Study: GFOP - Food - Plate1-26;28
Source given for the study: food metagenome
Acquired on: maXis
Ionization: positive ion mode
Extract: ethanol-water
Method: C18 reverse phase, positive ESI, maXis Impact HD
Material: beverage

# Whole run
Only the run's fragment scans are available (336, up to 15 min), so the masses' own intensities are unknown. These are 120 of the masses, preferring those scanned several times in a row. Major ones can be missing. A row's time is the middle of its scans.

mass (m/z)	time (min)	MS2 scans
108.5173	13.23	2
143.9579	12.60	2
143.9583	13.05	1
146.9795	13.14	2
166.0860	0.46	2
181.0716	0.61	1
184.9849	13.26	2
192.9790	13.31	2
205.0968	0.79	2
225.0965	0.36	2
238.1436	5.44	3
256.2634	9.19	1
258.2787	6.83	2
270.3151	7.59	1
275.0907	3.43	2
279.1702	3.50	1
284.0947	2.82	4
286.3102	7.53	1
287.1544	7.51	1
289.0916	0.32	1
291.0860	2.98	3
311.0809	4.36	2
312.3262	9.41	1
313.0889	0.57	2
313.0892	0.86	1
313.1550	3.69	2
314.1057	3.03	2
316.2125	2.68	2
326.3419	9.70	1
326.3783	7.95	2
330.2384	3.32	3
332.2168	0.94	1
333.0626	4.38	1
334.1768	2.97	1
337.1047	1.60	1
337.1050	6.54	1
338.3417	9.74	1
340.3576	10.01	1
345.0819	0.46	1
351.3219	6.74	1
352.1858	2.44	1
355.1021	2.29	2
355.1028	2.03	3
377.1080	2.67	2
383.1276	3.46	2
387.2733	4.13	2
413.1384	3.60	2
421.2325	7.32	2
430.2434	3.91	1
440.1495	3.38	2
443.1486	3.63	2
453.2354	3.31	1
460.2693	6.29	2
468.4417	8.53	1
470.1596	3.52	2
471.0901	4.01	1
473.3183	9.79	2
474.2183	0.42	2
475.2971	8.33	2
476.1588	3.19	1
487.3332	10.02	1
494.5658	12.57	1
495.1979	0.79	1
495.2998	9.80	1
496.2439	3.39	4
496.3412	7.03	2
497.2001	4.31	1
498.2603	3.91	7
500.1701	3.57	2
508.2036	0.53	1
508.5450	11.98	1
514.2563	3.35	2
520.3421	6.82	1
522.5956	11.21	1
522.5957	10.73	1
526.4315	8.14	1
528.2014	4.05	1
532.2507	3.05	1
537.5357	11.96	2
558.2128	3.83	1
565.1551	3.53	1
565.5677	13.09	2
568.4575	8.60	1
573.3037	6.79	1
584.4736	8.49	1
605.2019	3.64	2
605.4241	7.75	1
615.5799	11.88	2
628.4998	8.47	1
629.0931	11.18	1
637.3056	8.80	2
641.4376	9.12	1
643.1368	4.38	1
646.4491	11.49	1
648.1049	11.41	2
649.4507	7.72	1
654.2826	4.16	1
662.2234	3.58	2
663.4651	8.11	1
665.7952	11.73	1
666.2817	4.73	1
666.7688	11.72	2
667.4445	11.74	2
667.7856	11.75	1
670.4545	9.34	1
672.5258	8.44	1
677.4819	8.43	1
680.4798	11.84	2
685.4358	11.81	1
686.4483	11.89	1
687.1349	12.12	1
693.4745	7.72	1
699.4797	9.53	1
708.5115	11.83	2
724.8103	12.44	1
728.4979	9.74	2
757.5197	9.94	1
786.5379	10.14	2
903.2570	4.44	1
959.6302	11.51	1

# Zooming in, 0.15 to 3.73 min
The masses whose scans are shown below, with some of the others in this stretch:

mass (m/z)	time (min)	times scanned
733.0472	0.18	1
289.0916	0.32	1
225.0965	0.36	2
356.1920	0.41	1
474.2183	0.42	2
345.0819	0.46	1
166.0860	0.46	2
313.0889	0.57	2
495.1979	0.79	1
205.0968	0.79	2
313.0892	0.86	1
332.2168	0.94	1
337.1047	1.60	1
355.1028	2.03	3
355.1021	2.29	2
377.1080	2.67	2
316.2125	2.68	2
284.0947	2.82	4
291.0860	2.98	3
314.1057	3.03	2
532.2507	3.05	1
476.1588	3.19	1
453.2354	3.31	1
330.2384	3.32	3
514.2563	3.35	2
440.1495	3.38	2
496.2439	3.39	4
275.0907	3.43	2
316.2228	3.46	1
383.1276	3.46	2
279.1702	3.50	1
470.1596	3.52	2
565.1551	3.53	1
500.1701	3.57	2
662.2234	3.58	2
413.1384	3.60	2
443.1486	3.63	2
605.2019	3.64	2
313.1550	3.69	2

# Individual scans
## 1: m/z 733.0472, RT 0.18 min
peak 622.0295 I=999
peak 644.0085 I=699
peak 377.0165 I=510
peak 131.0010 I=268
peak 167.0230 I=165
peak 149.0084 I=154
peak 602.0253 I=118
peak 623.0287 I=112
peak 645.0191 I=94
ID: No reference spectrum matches. Formula candidates: C21H27NaO25P+, score 0.19.

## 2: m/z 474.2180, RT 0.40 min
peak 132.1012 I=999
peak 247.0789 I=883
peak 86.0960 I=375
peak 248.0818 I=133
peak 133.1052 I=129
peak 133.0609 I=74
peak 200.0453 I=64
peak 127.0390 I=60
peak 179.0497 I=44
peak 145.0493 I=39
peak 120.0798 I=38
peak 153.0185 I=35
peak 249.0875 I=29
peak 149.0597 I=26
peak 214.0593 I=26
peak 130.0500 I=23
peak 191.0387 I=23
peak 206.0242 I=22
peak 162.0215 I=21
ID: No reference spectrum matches. Formula: undetermined. By mass alone: 127.0390 C6H7O3+, 86.0960 C5H12N+.

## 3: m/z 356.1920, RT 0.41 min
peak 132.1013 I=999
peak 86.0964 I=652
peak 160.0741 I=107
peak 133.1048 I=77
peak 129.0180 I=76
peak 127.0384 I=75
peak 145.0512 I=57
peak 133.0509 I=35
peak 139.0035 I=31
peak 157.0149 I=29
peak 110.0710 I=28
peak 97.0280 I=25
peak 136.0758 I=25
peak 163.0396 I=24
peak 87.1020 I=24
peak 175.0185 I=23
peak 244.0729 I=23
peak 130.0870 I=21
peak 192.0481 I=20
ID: Best ion formula, uncertain: C15H26N5O5+. The call may need more than this one scan. Estimated probability 0.55.
Structure candidates for C15H25N5O5 [M+H]+, most likely first: CC(C)C(NC(=O)C(NC(=O)C(N)Cc1cnc[nH]1)C(C)O)C(=O)O: 0.13 | none of these: 0.87
Annotated peaks: 86.0964: C5H12N+ | 127.0384: C6H7O3+ | 129.0180: C5H5O4+ | 132.1013: C6H14NO2+ | 145.0512: C7H5N4+ | 160.0741: C8H8N4+•

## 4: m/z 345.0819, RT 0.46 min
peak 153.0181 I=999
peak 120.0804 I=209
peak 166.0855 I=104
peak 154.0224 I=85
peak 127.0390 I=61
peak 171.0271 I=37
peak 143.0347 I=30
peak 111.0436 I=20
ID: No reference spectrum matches. Formula: undetermined. By mass alone: 127.0390 C6H7O3+, 120.0804 C8H10N+.

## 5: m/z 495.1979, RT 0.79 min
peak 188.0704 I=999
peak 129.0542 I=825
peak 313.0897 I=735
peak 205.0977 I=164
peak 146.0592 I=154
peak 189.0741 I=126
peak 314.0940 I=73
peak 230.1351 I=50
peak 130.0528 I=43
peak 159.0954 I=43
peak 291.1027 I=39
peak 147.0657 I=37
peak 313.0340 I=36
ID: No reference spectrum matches. Formula: undetermined. By mass alone: 129.0542 C6H9O3+.

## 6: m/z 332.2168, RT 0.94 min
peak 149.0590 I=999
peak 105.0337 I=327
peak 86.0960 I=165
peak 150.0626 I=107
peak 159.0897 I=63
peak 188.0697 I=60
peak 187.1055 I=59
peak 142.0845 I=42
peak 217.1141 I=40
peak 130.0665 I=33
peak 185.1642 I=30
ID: Best ion formula, uncertain: C15H30N3O5+. This scan alone may not settle the call. Estimated probability 0.69.
Annotated peaks: 86.0960: C5H12N+ | 105.0337: C7H5O+ | 149.0590: C9H9O2+

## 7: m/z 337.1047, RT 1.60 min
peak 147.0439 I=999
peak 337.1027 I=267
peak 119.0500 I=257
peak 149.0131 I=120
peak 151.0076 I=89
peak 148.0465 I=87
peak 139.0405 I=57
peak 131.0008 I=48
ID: [M+Na]+ of C18H18O5, probably Diethylene glycol dibenzoate, O=C(OCCOCCOC(=O)c1ccccc1)c1ccccc1. This ion alone may not settle the call. Estimated probability 0.79.
Annotated peaks: 147.0439: C9H7O2+ | 337.1027: C18H18NaO5+ precursor

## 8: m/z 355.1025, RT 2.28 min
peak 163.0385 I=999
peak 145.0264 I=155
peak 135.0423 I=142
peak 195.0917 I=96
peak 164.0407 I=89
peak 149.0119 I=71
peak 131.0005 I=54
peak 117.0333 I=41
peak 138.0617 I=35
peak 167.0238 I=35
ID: C16H19O9+; most likely C16H18O9 as [M+H]+. No structure assigned. This scan alone may not settle the call. Estimated probability 0.88.
Structure candidates for C16H18O9 [M+H]+, most likely first: Chlorogenic Acid, O=C(C=Cc1ccc(O)c(O)c1)OC1CC(O)(C(=O)O)CC(O)C1O: 0.31 | Scopolin, COc1cc2ccc(=O)oc2cc1OC1OC(CO)C(O)C(O)C1O: 0.09 | Magnolioside, COc1cc2oc(=O)ccc2cc1OC1OC(CO)C(O)C(O)C1O: 0.04 | none of these: 0.56
Annotated peaks: 117.0333: C8H5O+ | 163.0385: C9H7O3+

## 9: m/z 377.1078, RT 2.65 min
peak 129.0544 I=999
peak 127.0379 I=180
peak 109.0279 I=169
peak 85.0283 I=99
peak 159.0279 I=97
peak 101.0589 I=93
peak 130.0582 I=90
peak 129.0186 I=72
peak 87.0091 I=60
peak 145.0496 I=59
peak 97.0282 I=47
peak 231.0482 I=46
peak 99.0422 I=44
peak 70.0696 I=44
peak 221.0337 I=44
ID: Tentatively Furaneol 4-(6-malonylglucoside), CC1=C(OC2OC(COC(=O)CC(=O)O)C(O)C(O)C2O)C(=O)C(C)O1 or a related isomer (C15H20O11, [M+H]+). Estimated probability 0.54.
Annotated peaks: 85.0283: C4H5O2+ | 97.0282: C5H5O2+ | 101.0589: C5H9O2+ | 109.0279: C6H5O2+ | 127.0379: C6H7O3+ | 129.0186: C5H5O4+ | 129.0544: C6H9O3+ | 145.0496: C6H9O4+ | 159.0279: C6H7O5+ | 231.0482: C9H11O7+

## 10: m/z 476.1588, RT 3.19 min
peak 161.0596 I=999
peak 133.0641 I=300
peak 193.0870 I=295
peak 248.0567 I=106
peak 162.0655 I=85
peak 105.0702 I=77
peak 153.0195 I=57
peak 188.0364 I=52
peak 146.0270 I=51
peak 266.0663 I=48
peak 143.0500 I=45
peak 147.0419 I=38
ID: Best ion formula, uncertain: C20H30NO10S+. Estimated probability 0.69.
Annotated peaks: 105.0702: C8H9+ | 133.0641: C9H9O+ | 161.0596: C10H9O2+ | 188.0364: C7H10NO3S+ | 193.0870: C14H11N+• | 248.0567: C9H14NO5S+ | 266.0663: C12H12NO6+

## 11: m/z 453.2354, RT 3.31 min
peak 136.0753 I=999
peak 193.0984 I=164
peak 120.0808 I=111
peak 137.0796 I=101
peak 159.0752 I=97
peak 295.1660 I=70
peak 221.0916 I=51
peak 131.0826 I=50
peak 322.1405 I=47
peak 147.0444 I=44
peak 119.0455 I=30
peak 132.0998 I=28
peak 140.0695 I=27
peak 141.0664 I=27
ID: Best ion formula, uncertain: C19H38N2O8P+. This ion alone may not settle the call. Estimated probability 0.54.
Annotated peaks: 120.0808: C8H10N+ | 136.0753: C8H10NO+ | 147.0444: C9H7O2+ | 159.0752: C6H11N2O3+ | 193.0984: C8H18O3P+ | 221.0916: C11H13N2O3+ | 295.1660: C13H28O5P+ | 322.1405: C13H25NO6P+

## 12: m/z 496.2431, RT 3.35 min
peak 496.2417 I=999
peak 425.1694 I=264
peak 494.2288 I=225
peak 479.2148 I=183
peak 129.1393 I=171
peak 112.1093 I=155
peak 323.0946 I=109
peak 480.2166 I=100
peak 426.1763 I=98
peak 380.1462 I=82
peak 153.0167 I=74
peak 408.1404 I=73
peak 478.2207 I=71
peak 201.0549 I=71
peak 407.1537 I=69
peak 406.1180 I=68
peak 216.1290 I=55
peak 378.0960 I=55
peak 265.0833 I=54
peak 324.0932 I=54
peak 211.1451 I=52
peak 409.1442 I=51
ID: Ion formula C27H34N3O6+; adduct and structure open. This scan alone may not settle the call.

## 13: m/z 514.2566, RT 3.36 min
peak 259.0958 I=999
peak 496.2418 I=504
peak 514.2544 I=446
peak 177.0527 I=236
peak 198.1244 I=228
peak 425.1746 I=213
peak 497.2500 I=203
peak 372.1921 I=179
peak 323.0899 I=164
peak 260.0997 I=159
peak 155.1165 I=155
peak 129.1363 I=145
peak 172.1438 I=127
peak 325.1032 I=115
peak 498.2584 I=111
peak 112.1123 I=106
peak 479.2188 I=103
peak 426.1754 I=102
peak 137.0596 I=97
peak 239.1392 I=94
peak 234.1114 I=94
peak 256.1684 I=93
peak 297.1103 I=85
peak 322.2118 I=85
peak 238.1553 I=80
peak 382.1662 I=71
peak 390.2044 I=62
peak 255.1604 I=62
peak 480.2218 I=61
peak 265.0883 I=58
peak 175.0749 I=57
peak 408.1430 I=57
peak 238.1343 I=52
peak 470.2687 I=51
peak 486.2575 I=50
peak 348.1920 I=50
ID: Best ion formula, uncertain: C27H36N3O7+. Estimated probability 0.65.
Annotated peaks: 112.1123: C7H14N+ | 137.0596: C8H9O2+ | 155.1165: C8H15N2O+ | 172.1438: C8H18N3O+ | 175.0749: C11H11O2+ | 177.0527: C8H7N3O2+• | 234.1114: C13H16NO3+ | 239.1392: C12H19N2O3+ | 256.1684: C17H22NO+ | 259.0958: C15H15O4+ | 297.1103: C18H17O4+ | 322.2118: C17H28N3O3+ | 323.0899: C19H15O5+ | 325.1032: C14H17N2O7+ | 390.2044: C25H28NO3+ | 486.2575: C26H36N3O6+ (loss of CO) | 496.2418: C27H34N3O6+ (loss of H2O) | 497.2500: C27H35N3O6+• | 514.2544: C27H36N3O7+ precursor

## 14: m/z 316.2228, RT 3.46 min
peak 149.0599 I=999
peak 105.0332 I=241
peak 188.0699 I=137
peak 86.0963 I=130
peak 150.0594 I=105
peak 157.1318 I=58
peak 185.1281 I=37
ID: C15H30N3O4+; most likely C15H29N3O4 as [M+H]+. No structure assigned. This scan alone may not settle the call. Estimated probability 0.91.
Structure candidates for C15H29N3O4 [M+H]+, most likely first: Ala-Ile-Ile, CCC(C)C(NC(=O)C(NC(=O)C(C)N)C(C)CC)C(=O)O: 0.07 | Ala-Ile-Leu, CCC(C)C(NC(=O)C(C)N)C(=O)NC(CC(C)C)C(=O)O: 0.05 | Ala-Leu-Ile, CCC(C)C(NC(=O)C(CC(C)C)NC(=O)C(C)N)C(=O)O: 0.04 | Ala-Leu-Leu, CC(C)CC(NC(=O)C(CC(C)C)NC(=O)C(C)N)C(=O)O: 0.03 | none of these: 0.81
Annotated peaks: 86.0963: C5H12N+ | 105.0332: C7H5O+ | 149.0599: C9H9O2+

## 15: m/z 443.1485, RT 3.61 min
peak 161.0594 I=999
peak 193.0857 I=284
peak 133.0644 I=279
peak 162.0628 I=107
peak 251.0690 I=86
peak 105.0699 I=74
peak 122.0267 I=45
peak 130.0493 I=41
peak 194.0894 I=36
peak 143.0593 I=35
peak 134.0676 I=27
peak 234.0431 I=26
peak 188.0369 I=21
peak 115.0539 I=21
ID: C19H27N2O8S+; most likely C19H26N2O8S as [M+H]+. No structure assigned. Estimated probability 0.88.
Structure candidates for C19H26N2O8S [M+H]+, most likely first: N-gamma-glutamyl-S-sinapyl-cysteine, COc1cc(C=CCSCC(NC(=O)CCC(N)C(=O)O)C(=O)O)cc(OC)c1O: 0.27 | none of these: 0.73
Annotated peaks: 105.0699: C8H9+ | 122.0267: C3H8NO2S+ | 130.0493: C5H8NO3+ | 133.0644: C9H9O+ | 161.0594: C10H9O2+ | 193.0857: C11H13O3+

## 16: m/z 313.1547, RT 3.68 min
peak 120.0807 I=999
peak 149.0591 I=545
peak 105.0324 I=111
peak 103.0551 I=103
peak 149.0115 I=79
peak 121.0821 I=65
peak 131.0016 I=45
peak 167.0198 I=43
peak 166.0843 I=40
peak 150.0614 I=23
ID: Tentatively Phe-Phe, NC(Cc1ccccc1)C(=O)NC(Cc1ccccc1)C(=O)O or a related isomer (C18H20N2O3, [M+H]+). Estimated probability 0.64.
Annotated peaks: 105.0324: C7H5O+ | 120.0807: C8H10N+ | 149.0591: C9H9O2+

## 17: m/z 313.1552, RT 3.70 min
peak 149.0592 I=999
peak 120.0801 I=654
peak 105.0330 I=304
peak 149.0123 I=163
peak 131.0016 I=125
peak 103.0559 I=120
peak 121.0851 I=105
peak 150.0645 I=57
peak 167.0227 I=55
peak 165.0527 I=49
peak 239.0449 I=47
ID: Tentatively Phe-Phe, NC(Cc1ccccc1)C(=O)NC(Cc1ccccc1)C(=O)O or a related isomer (C18H20N2O3, [M+H]+). Estimated probability 0.62. Likely class: Carboxylic acids and derivatives.
Annotated peaks: 105.0330: C7H5O+ | 120.0801: C8H10N+ | 149.0592: C9H9O2+

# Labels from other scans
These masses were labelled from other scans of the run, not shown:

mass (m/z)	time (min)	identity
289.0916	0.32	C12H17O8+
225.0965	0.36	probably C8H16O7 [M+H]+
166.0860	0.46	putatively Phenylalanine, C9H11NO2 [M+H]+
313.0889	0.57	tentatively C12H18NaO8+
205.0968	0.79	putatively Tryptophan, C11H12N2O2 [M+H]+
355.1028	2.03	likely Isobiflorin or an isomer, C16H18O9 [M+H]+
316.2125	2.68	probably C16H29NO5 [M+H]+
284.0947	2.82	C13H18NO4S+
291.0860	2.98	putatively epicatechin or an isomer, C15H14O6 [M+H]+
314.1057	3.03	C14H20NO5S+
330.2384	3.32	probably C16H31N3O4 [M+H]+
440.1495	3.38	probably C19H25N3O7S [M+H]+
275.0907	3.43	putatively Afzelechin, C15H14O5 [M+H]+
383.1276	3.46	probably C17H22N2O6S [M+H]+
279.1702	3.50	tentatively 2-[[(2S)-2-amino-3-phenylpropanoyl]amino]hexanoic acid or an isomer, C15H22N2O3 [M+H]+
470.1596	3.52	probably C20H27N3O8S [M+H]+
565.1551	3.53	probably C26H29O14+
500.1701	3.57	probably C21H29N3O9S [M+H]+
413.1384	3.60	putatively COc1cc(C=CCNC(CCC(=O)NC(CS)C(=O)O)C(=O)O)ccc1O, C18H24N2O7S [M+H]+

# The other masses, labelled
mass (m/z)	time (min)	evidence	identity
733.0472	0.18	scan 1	no label
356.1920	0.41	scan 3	tentatively C15H26N5O5+
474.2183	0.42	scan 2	no label
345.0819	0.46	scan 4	no label
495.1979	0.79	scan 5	no label
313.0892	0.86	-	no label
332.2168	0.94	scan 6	tentatively C15H30N3O5+
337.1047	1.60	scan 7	likely Diethylene glycol dibenzoate, C18H18O5 [M+Na]+, usually a lab contaminant
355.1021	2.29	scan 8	probably C16H18O9 [M+H]+
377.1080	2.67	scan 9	tentatively Furaneol 4-(6-malonylglucoside) or an isomer, C15H20O11 [M+H]+
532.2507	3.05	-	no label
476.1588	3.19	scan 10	tentatively C20H30NO10S+
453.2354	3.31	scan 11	tentatively C19H38N2O8P+
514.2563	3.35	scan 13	tentatively C27H36N3O7+
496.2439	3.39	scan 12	probably C27H34N3O6+
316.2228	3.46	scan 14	probably C15H29N3O4 [M+H]+
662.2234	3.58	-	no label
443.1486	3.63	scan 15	probably C19H26N2O8S [M+H]+
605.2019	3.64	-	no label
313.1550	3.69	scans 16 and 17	tentatively Phe-Phe or an isomer, C18H20N2O3 [M+H]+